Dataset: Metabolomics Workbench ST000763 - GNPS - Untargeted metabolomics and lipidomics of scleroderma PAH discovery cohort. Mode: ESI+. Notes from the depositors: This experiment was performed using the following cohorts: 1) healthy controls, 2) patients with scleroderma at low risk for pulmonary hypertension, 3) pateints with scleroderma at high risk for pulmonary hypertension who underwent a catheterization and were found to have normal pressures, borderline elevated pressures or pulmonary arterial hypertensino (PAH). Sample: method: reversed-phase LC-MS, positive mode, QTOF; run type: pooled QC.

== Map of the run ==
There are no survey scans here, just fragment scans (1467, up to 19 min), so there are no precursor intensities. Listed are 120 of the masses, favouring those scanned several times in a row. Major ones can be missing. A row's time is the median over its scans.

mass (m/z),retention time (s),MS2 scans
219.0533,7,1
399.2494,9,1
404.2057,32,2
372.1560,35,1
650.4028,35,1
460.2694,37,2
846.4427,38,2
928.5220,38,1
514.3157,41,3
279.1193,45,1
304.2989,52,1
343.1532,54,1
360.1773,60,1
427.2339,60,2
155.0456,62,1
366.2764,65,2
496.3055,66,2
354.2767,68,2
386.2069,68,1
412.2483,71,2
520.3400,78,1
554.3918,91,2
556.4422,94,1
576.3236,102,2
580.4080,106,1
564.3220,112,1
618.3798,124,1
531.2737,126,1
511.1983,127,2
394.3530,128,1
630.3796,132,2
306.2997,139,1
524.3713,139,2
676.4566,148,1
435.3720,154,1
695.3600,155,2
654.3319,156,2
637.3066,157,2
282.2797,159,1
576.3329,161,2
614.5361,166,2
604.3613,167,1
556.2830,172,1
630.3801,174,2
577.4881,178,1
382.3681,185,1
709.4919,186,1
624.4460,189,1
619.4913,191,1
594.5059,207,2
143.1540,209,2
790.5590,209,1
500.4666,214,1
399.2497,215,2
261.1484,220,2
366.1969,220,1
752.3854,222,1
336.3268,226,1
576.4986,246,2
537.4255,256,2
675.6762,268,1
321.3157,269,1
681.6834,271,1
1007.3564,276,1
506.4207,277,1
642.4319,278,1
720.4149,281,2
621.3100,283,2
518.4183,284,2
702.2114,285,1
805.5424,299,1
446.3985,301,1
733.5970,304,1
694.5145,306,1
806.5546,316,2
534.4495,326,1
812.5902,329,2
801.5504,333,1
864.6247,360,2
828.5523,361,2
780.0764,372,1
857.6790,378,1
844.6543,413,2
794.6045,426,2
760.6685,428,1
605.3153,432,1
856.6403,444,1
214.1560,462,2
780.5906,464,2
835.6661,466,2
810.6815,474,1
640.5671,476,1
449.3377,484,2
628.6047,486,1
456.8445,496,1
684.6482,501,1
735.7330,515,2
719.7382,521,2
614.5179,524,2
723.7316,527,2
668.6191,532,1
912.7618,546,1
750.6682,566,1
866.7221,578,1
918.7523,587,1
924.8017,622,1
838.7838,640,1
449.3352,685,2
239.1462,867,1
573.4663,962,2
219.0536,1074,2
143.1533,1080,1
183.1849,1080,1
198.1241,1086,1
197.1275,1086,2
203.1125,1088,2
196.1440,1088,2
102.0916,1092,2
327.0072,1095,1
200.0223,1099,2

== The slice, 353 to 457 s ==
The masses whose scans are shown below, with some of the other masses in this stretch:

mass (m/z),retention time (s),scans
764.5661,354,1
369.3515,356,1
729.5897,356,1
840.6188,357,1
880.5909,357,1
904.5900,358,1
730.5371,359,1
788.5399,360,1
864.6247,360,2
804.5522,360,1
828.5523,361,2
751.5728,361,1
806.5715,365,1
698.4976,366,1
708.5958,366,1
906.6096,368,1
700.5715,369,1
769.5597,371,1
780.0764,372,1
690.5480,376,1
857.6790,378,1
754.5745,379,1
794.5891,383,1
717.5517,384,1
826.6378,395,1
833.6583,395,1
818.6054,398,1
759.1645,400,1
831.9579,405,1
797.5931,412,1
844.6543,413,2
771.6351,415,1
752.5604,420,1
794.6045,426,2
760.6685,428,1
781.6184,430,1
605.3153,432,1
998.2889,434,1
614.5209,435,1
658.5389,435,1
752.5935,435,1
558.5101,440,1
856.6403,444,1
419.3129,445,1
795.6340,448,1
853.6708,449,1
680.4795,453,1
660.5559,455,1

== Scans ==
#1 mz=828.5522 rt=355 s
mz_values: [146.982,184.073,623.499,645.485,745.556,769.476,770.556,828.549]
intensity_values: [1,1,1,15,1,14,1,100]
Likely formula C46H80NO8P ([M+Na]+, ion C46H80NNaO8P+). Estimated probability 0.92. Class: Glycerophospholipids.
Annotated peaks: 828.549 C46H80NNaO8P+ (precursor) | 769.476 C43H71NaO8P+ loss of C3H9N

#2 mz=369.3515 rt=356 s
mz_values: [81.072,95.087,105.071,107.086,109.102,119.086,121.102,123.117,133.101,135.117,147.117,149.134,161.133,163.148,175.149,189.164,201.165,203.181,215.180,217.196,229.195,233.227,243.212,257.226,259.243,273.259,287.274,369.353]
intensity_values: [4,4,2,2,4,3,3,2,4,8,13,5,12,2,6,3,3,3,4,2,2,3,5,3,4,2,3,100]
Ion formula C27H45+; adduct and structure open. Estimated probability 1.00.
Annotated peaks: 369.353 C27H45+ (precursor) | 287.274 C21H35+ loss of C6H10 | 273.259 C20H33+ loss of C7H12 | 259.243 C19H31+ | 257.226 C19H29+ | 243.212 C18H27+ | 233.227 C17H29+ | 229.195 C17H25+ | 217.196 C16H25+ | 215.180 C16H23+ | 203.181 C15H23+ | 189.164 C14H21+ | 175.149 C13H19+ | 163.148 C12H19+ | 161.133 C12H17+ | 147.117 C11H15+ | 135.117 C10H15+ | 133.101 C10H13+ | 123.117 C9H15+ | 121.102 C9H13+ | 119.086 C9H11+ | 107.086 C8H11+ | 105.071 C8H9+

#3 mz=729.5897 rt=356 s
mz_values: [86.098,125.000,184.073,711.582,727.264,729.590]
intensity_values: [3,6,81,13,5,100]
sphingomyelin; SM 36:2;O2; C41H81N2O6P; [M+H]+. Sum composition; the individual chains are not resolved.
Annotated peaks: 729.590 C41H82N2O6P+ (precursor) | 711.582 C41H80N2O5P+ loss of H2O | 184.073 C5H15NO4P+ | 125.000 C2H6O4P+

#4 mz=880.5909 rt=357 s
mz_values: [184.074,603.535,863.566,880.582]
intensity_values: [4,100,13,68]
Fragments are those of a phosphatidylinositol. Mass fits PI 36:2, C45H83O13P, as [M+NH4]+. Only the total of carbons and double bonds is known.
Annotated peaks: 863.566 C45H84O13P+ loss of NH3 | 603.535 C39H71O4+

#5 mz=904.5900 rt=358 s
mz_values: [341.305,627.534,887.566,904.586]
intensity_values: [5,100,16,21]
Likely formula C47H83O13P ([M+NH4]+, ion C47H87NO13P+). Estimated probability 0.99. Class: Glycerophospholipids.
Annotated peaks: 904.586 C47H87NO13P+ (precursor) | 887.566 C47H84O13P+ loss of NH3 | 627.534 C41H71O4+ | 341.305 C21H41O3+

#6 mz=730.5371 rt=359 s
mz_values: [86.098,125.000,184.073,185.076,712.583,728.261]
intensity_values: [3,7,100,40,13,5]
PC 32:2, C40H76NO8P, [M+H]+; phosphatidylcholine by its class-specific fragments. Sum composition; the individual chains are not resolved.
Annotated peaks: 184.073 C5H15NO4P+ | 125.000 C2H6O4P+

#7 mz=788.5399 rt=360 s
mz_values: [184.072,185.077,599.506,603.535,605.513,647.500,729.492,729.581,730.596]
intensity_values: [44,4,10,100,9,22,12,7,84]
Fragments are those of a phosphatidylserine. Mass fits PS 36:2, C42H78NO10P, as [M+H]+. Only the total of carbons and double bonds is known.
Annotated peaks: 729.492 C39H72NO9P+• | 647.500 C36H72O7P+ | 605.513 C38H69O5+ | 603.535 C39H71O4+ | 599.506 C39H67O4+

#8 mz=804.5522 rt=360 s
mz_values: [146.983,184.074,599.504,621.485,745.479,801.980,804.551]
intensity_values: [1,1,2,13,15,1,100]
Likely formula C44H80NO8P ([M+Na]+, ion C44H80NNaO8P+). Estimated probability 0.92.
Annotated peaks: 804.551 C44H80NNaO8P+ (precursor) | 745.479 C41H71NaO8P+ loss of C3H9N | 146.983 C2H5NaO4P+

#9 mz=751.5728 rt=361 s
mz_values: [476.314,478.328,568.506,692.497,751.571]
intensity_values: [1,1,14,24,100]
[M+Na]+ of SM 36:2;O2, C41H81N2O6P. Estimated probability 0.97.
Annotated peaks: 751.571 C41H81N2NaO6P+ (precursor) | 692.497 C38H72NNaO6P+ loss of C3H9N | 568.506 C36H67NNaO2+

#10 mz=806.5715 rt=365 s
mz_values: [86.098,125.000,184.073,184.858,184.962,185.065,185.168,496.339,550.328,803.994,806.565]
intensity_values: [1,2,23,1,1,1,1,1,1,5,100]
Appears at about the same time as scan 1, and together they fit one molecule, C46H80NO8P, as [M+Na]+ there and [M+H]+ here. Level 3: PC 38:6 | C46H80NO8P | [M+H]+.
Annotated peaks: 806.565 C46H81NO8P+ (precursor) | 496.339 C24H51NO7P+ | 184.073 C5H15NO4P+ | 125.000 C2H6O4P+

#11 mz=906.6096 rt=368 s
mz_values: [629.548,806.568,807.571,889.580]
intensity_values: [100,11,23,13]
Ion formula C47H89NO13P+; adduct and structure open. Estimated probability 1.00.
Annotated peaks: 889.580 C47H86O13P+ loss of NH3 | 629.548 C41H73O4+

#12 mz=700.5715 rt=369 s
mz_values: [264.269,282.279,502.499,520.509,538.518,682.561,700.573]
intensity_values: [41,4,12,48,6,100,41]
Level 3: HexCer 18:1;O2/16:0 | C40H77NO8 | [M+H]+. Double-bond positions are not determined.
Annotated peaks: 700.573 C40H78NO8+ (precursor) | 682.561 C40H76NO7+ loss of H2O | 538.518 C34H68NO3+ | 520.509 C34H66NO2+ | 502.499 C34H64NO+ | 282.279 C18H36NO+ | 264.269 C18H34N+

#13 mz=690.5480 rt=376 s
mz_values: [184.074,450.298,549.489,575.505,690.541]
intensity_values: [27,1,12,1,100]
[M+H]+ of PC O-30:1, C38H76NO7P. Estimated probability 0.94.
Annotated peaks: 690.541 C38H77NO7P+ (precursor) | 575.505 C37H67O4+ | 549.489 C35H65O4+ | 184.074 C5H15NO4P+

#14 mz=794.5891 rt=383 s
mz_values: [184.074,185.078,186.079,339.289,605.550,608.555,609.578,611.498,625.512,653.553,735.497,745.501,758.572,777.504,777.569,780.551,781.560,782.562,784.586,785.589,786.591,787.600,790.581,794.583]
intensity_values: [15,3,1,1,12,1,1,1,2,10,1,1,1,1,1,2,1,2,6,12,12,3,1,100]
Precursor ion composition C42H85NO10P+; no structure assigned.
Annotated peaks: 794.583 C42H85NO10P+ (precursor) | 777.569 C42H82O10P+ loss of NH3 | 758.572 C42H81NO8P+ loss of 2 H2O | 605.550 C39H73O4+ | 339.289 C21H39O3+ | 184.074 C5H15NO4P+

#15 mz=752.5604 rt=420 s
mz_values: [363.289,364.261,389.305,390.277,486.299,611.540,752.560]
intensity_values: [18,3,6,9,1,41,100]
Likely formula C43H78NO7P ([M+H]+, ion C43H79NO7P+). Estimated probability 0.94. Class: Glycerophospholipids.
Annotated peaks: 752.560 C43H79NO7P+ (precursor) | 611.540 C41H71O3+ | 390.277 C20H41NO4P+ | 389.305 C25H41O3+ | 364.261 C18H39NO4P+ | 363.289 C23H39O3+

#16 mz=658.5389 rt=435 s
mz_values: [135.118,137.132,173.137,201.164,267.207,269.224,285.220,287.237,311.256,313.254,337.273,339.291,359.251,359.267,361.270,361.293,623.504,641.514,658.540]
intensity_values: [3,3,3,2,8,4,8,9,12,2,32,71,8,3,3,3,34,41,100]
Best ion formula, uncertain: C41H72NO5+.
Annotated peaks: 658.540 C41H72NO5+ (precursor) | 641.514 C41H69O5+ loss of NH3 | 623.504 C41H67O4+ loss of H2O + NH3 | 339.291 C21H39O3+ | 337.273 C21H37O3+ | 287.237 C20H31O+ | 285.220 C20H29O+

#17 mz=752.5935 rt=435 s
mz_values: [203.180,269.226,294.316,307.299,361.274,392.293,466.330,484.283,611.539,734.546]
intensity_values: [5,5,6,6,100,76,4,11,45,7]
Candidate ion formulas, none certain: C44H83NO6P+, score 0.52. If C44H83NO6P+: assigned product ions: 611.539 C41H71O3+, 484.283 C25H43NO6P+, 392.293 C20H43NO4P+, 361.274 C23H37O3+, 307.299 C21H39O+, 294.316 C20H40N+, 269.226 C20H29+, 203.180 C15H23+. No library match.

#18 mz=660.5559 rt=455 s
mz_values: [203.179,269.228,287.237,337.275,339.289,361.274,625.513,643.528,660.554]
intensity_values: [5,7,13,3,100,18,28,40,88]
Likely formula C41H70O5 ([M+NH4]+, ion C41H74NO5+). Estimated probability 1.00. Class: Glycerolipids.
Annotated peaks: 660.554 C41H74NO5+ (precursor) | 643.528 C41H71O5+ loss of NH3 | 361.274 C23H37O3+ | 339.289 C21H39O3+ | 287.237 C20H31O+ | 269.228 C20H29+ | 203.179 C15H23+

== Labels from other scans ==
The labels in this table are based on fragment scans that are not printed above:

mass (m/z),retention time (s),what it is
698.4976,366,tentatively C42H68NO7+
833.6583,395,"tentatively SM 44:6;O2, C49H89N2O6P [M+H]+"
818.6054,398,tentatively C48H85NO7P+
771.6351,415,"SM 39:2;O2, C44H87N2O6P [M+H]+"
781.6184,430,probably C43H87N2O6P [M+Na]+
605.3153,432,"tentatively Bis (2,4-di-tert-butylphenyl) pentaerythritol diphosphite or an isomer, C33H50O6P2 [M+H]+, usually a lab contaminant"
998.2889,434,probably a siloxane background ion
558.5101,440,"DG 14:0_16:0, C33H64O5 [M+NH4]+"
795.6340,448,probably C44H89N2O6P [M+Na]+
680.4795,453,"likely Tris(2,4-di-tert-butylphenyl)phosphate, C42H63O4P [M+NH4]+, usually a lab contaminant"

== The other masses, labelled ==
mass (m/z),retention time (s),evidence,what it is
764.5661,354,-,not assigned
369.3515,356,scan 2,C27H45+
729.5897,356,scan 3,"SM 36:2;O2, C41H81N2O6P [M+H]+"
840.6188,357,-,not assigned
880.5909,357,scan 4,"PI 36:2, C45H83O13P [M+NH4]+"
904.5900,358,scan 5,probably C47H83O13P [M+NH4]+
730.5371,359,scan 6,"PC 32:2, C40H76NO8P [M+H]+"
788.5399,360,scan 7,"PS 36:2, C42H78NO10P [M+H]+"
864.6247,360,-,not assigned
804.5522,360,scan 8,probably C44H80NO8P [M+Na]+
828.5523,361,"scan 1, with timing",probably [M+Na]+ of the molecule that gives 806.5715 (PC 38:6)
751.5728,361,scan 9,"SM 36:2;O2, C41H81N2O6P [M+Na]+"
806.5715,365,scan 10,"PC 38:6, C46H80NO8P [M+H]+"
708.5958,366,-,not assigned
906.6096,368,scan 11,C47H89NO13P+
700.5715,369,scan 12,"HexCer 18:1;O2/16:0, C40H77NO8 [M+H]+"
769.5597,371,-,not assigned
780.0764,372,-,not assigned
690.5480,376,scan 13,"PC O-30:1, C38H76NO7P [M+H]+"
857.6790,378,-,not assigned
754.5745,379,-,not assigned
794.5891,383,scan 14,C42H85NO10P+
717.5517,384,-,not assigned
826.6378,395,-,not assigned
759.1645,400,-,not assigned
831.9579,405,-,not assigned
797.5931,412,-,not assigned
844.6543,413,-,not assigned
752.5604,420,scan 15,probably C43H78NO7P [M+H]+
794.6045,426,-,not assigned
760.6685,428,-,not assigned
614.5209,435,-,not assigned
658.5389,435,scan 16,tentatively C41H72NO5+
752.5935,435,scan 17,not assigned
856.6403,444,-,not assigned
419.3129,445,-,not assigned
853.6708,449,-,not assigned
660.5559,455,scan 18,probably C41H70O5 [M+NH4]+

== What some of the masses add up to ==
- At 365 s, 2 masses probably come from one molecule, PC 38:6 (C46H80NO8P): 806.5715 [M+H]+ and 828.5523 [M+Na]+.